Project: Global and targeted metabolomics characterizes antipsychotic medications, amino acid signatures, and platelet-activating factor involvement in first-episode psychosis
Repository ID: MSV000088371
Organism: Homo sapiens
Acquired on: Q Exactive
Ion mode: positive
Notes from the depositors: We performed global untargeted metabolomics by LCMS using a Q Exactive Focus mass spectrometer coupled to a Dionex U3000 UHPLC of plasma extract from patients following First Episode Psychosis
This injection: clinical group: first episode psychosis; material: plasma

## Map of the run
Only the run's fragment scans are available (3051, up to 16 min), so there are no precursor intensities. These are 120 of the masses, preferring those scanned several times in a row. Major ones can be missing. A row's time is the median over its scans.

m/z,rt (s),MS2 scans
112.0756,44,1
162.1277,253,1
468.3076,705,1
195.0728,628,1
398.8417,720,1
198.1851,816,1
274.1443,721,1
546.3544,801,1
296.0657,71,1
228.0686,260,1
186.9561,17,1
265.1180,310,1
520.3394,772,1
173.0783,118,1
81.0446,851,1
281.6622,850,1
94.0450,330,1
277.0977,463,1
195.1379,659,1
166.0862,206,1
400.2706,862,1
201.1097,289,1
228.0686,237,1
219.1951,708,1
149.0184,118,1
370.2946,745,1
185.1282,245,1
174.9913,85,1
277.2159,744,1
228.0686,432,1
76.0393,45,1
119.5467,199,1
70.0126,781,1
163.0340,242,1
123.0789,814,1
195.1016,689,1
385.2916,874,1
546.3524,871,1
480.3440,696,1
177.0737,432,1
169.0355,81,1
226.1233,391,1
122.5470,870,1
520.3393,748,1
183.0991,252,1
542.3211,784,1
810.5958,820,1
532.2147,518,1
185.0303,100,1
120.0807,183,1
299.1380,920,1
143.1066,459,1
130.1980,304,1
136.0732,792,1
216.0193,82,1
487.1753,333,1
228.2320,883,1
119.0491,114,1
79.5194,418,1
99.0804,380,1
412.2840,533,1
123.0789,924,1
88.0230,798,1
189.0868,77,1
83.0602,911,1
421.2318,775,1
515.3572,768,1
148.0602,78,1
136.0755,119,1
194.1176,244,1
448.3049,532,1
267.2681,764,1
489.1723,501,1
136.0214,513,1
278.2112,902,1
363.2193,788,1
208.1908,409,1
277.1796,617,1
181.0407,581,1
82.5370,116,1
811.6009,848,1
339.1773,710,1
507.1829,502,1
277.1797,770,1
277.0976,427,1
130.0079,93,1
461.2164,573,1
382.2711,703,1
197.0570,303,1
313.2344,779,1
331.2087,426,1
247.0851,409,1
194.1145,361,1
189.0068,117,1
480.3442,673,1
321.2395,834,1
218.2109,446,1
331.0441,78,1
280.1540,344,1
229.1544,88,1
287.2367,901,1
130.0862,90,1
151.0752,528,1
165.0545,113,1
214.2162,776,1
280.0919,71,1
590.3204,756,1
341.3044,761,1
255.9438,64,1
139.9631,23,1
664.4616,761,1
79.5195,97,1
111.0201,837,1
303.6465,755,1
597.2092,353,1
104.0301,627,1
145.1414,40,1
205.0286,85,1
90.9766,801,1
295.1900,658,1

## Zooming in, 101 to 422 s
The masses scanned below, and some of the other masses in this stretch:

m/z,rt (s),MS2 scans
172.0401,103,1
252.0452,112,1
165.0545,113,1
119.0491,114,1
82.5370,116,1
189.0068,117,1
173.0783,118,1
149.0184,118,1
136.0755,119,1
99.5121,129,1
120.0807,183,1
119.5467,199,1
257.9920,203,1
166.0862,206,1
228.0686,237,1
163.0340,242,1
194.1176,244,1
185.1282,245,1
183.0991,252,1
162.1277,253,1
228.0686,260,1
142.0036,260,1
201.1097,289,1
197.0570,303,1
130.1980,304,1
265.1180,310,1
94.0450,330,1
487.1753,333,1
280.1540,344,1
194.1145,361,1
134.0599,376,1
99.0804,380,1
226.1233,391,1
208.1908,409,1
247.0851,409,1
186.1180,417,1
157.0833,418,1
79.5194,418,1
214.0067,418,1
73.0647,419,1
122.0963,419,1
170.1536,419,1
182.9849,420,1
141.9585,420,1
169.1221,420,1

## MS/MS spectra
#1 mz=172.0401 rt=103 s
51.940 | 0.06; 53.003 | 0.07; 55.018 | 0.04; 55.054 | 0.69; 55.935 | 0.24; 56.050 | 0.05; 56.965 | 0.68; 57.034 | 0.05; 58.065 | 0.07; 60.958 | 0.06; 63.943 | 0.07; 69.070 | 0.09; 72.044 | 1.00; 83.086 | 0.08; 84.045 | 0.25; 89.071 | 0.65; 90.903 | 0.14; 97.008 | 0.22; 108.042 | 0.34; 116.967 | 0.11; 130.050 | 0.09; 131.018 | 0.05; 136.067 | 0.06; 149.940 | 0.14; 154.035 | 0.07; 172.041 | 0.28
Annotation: The ion is C5H11NNaO2S+. Another ion of the same compound would help confirm this.
Assigned peaks: 172.041: precursor; 108.042: C4H7NNaO+ (loss of CH4OS); 97.008: C3H6NaS+ (loss of C2H5NO2); 84.045: C4H6NO+; 72.044: C3H6NO+ (loss of C2H5NaOS); 69.070: C5H9+ (loss of H2NNaO2S); 58.065: C3H8N+ (loss of C2H3NaO2S); 57.034: C3H5O+ (loss of C2H6NNaOS); 56.050: C3H6N+ (loss of C2H5NaO2S); 55.054: C4H7+ (loss of CH4NNaO2S); 55.018: C3H3O+; 53.003: C3HO+

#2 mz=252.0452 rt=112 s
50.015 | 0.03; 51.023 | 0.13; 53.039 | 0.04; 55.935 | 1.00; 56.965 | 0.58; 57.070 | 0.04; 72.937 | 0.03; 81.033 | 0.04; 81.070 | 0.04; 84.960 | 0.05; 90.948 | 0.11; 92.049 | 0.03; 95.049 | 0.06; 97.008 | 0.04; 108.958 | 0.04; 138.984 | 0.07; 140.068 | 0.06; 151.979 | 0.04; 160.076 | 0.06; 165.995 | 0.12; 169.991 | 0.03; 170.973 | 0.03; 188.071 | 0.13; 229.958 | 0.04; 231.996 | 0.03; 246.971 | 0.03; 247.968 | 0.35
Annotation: Likely inorganic or metal-containing ion.

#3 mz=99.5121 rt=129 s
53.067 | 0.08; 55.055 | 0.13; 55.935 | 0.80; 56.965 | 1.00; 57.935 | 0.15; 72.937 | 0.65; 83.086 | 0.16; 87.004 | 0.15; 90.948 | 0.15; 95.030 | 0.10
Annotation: Formula: undetermined. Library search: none.

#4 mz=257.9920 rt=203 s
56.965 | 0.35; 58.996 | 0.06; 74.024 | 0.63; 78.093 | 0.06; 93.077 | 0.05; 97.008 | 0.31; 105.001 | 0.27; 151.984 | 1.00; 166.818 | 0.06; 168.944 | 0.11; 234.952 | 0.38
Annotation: Ion C6H12NO4S3+, likely [M+H]+ of C6H11NO4S3; structure open. Likely class: Carboxylic acids and derivatives.
Ranked candidates for C6H11NO4S3 [M+H]+: NC(CSSSCCC(=O)O)C(=O)O (in silico): 0.14; NC(CSSCC(S)C(=O)O)C(=O)O (in silico): 0.03; other: 0.83
Assigned peaks: 168.944: C3H5O2S3+ (loss of C3H7NO2); 151.984: C3H6NO2S2+ (loss of C3H6O2S); 105.001: C3H5O2S+ (loss of C3H7NO2S2); 74.024: C2H4NO2+ (loss of C4H8O2S3); 58.996: C2H3S+ (loss of C4H9NO4S2)

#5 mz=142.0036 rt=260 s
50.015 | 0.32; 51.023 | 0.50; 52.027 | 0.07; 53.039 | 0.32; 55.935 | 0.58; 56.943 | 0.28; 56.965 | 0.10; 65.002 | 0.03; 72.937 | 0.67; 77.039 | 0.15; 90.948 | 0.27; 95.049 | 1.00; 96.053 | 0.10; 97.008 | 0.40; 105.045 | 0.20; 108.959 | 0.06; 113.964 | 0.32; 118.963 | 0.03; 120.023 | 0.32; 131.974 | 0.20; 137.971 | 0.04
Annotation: The ion is C6H5O2S+. What was isolated is the M+1 isotope of that ion.

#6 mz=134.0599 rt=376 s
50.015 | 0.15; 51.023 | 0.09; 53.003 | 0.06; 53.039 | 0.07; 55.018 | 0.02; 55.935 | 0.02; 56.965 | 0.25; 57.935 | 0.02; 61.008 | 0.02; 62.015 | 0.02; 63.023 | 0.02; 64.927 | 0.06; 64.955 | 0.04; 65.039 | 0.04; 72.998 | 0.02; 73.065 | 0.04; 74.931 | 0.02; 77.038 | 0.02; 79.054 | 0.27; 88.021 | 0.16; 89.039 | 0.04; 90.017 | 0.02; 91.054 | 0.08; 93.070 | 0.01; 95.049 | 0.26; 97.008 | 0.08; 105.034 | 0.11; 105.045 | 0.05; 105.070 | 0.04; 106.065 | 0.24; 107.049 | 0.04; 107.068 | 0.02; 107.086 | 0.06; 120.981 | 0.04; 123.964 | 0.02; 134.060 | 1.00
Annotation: Ion C8H8NO+, likely [M+H]+ of C8H7NO; structure open.
Ranked candidates for C8H7NO [M+H]+: Isoindolin-1-one, OC1=NCc2ccccc21: 0.27; other: 0.73
Assigned peaks: 134.060: precursor; 107.049: C7H7O+ (loss of HCN); 106.065: C7H8N+ (loss of CO); 105.034: C7H5O+ (loss of CH3N); 95.049: C6H7O+ (loss of C2HN); 91.054: C7H7+ (loss of HNCO); 89.039: C7H5+ (loss of CH3NO); 79.054: C6H7+ (loss of C2HNO); 77.038: C6H5+ (loss of C2H3NO); 65.039: C5H5+ (loss of C3H3NO); 63.023: C5H3+ (loss of C3H5NO); 55.018: C3H3O+ (loss of C5H5N); 53.039: C4H5+ (loss of C4H3NO); 53.003: C3HO+ (loss of C5H7N); 51.023: C4H3+ (loss of C4H5NO); 50.015: C4H2+•

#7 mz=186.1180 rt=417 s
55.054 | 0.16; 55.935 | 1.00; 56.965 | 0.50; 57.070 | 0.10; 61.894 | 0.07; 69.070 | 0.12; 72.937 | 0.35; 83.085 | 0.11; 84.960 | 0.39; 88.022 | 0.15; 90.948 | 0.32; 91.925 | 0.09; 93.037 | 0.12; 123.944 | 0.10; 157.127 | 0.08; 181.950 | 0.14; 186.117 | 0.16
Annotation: Best ion formula, uncertain: C8H18NaO3+. What was isolated is the M+1 isotope of that ion.

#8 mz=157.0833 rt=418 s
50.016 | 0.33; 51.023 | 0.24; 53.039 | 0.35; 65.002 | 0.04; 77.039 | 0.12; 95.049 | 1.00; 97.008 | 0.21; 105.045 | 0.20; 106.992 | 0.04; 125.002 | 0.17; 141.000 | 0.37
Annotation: Best ion formula, uncertain: C6H14NaO3+. This spectrum alone may not be enough to confirm it.

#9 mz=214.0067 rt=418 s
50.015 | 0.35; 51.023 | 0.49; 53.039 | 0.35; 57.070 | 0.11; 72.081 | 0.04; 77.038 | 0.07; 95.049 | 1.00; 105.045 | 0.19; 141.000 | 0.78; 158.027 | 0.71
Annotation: Formula: undetermined. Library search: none.

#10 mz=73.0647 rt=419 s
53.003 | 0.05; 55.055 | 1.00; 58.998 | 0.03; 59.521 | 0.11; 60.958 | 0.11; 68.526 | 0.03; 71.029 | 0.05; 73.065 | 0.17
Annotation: Ion C4H9O+, likely [M+H]+ of C4H8O; structure open.
Ranked candidates for C4H8O [M+H]+: Tetrahydrofuran, C1CCOC1: 0.34; Butanone, CCC(C)=O: 0.08; 2-methylpropanal, CC(C)C=O: 0.06; Cyclobutanol, OC1CCC1: 0.03; other: 0.49
Assigned peaks: 73.065: precursor; 55.055: C4H7+ (loss of H2O)

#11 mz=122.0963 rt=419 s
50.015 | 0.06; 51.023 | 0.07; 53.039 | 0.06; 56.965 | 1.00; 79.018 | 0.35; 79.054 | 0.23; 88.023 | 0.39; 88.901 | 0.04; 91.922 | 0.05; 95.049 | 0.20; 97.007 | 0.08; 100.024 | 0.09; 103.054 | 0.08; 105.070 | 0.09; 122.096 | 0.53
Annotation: The ion is C8H12N+. This scan alone may not settle the call. Some main peaks are unassigned, so the spectrum may be mixed.

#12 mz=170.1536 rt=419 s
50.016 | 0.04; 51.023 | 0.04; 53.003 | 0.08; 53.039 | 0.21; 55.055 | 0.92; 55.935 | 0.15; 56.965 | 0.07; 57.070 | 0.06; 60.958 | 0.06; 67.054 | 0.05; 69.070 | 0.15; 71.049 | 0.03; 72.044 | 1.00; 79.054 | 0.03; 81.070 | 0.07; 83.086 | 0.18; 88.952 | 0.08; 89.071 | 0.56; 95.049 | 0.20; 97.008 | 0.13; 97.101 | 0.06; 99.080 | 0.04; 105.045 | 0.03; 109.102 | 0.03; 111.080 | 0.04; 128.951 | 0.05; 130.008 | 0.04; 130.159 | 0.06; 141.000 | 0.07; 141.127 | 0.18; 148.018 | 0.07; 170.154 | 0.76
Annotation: Ion C10H20NO+, likely [M+H]+ of C10H19NO; structure open.
Assigned peaks: 170.154: precursor; 141.127: C9H17O+ (loss of CH3N); 99.080: C6H11O+ (loss of C4H9N); 97.101: C7H13+ (loss of C3H7NO); 83.086: C6H11+ (loss of C4H9NO); 81.070: C6H9+ (loss of C4H11NO); 72.044: C3H6NO+ (loss of C7H14); 69.070: C5H9+ (loss of C5H11NO); 67.054: C5H7+ (loss of C5H13NO); 57.070: C4H9+ (loss of C6H11NO); 55.055: C4H7+ (loss of C6H13NO); 53.039: C4H5+ (loss of C6H15NO); 53.003: C3HO+; 51.023: C4H3+

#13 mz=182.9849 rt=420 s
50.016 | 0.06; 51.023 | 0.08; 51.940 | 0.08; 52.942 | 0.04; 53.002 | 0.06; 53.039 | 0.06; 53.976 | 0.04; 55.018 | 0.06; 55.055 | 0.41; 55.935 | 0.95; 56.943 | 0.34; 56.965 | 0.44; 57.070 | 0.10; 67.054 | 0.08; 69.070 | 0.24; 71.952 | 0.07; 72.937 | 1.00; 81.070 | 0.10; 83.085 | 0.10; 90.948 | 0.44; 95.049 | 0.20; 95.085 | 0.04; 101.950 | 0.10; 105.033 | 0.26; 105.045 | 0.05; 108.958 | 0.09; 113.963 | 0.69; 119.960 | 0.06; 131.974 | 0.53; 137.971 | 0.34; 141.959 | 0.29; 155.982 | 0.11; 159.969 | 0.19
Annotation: Likely inorganic or metal-containing ion.

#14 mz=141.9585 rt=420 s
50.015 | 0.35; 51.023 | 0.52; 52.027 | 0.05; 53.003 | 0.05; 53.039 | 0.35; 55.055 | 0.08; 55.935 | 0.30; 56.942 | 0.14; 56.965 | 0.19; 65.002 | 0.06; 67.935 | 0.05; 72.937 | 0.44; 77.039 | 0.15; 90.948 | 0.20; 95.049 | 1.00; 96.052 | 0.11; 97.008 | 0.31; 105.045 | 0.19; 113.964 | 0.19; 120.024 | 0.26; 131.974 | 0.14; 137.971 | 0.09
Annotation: Probably not a sample metabolite as such: iron adduct ion, FeC3H4NO2+.

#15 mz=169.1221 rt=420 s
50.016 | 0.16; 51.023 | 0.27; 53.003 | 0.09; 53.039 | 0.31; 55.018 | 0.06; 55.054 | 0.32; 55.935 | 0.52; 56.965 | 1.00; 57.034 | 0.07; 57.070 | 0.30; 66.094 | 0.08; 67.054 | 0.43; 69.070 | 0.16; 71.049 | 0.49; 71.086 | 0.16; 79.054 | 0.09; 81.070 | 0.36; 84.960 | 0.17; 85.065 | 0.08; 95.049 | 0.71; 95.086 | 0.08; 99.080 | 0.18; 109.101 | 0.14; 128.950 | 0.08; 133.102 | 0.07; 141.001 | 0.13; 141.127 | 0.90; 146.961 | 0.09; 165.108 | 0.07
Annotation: The ion is C10H17O2+.
Assigned peaks: 141.127: C9H17O+ (loss of CO); 133.102: C10H13+ (loss of 2 H2O); 109.101: C8H13+ (loss of C2H4O2); 99.080: C6H11O+ (loss of C4H6O); 95.086: C7H11+ (loss of C3H6O2); 95.049: C6H7O+ (loss of C4H10O); 85.065: C5H9O+ (loss of C5H8O); 81.070: C6H9+ (loss of C4H8O2); 79.054: C6H7+ (loss of C4H10O2); 71.086: C5H11+ (loss of C5H6O2); 71.049: C4H7O+ (loss of C6H10O); 69.070: C5H9+ (loss of C5H8O2); 67.054: C5H7+ (loss of C5H10O2); 57.070: C4H9+ (loss of C6H8O2); 57.034: C3H5O+ (loss of C7H12O); 55.054: C4H7+ (loss of C6H10O2); 55.018: C3H3O+ (loss of C7H14O); 53.039: C4H5+ (loss of C6H12O2); 53.003: C3HO+ (loss of C7H16O); 51.023: C4H3+ (loss of C6H14O2); 50.016: C4H2+•

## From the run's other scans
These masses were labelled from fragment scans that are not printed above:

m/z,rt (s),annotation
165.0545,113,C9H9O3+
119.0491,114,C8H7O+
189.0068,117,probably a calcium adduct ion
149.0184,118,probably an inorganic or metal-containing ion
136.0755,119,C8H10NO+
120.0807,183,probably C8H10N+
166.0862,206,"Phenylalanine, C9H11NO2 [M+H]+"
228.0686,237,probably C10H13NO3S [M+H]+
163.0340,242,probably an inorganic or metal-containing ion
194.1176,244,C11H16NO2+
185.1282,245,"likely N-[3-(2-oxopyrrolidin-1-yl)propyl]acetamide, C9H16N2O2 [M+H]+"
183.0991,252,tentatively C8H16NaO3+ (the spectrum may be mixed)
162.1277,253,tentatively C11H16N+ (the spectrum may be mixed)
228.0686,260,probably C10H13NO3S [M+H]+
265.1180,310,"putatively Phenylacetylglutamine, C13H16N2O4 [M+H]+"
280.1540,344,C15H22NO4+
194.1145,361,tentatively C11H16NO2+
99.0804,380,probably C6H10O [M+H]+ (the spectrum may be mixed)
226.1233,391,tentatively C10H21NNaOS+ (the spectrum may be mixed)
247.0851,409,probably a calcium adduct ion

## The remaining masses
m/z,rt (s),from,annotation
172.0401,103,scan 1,probably C5H11NNaO2S+
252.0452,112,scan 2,probably an inorganic or metal-containing ion
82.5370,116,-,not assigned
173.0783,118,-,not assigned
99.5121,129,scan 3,not assigned
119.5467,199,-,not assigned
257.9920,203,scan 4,probably C6H11NO4S3 [M+H]+
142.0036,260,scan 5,perhaps an isotope peak of C6H5O2S+
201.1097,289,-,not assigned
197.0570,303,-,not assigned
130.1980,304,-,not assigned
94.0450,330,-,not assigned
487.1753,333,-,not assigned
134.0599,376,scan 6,probably C8H7NO [M+H]+
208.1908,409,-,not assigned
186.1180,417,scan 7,perhaps an isotope peak of C8H18NaO3+
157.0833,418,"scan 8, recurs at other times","tentatively C6H14NaO3+ (perhaps background, or a peak's tail)"
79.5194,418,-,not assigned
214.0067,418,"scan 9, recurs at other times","not assigned (perhaps background, or a peak's tail)"
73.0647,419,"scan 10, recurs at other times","probably C4H8O [M+H]+ (perhaps background, or a peak's tail)"
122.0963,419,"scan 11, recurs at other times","probably C8H12N+ (the spectrum may be mixed) (perhaps background, or a peak's tail)"
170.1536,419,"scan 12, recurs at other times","probably C10H19NO [M+H]+ (perhaps background, or a peak's tail)"
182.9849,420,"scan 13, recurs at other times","probably an inorganic or metal-containing ion (perhaps background, or a peak's tail)"
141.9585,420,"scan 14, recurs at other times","probably an iron adduct ion (perhaps background, or a peak's tail)"
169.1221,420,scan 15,C10H17O2+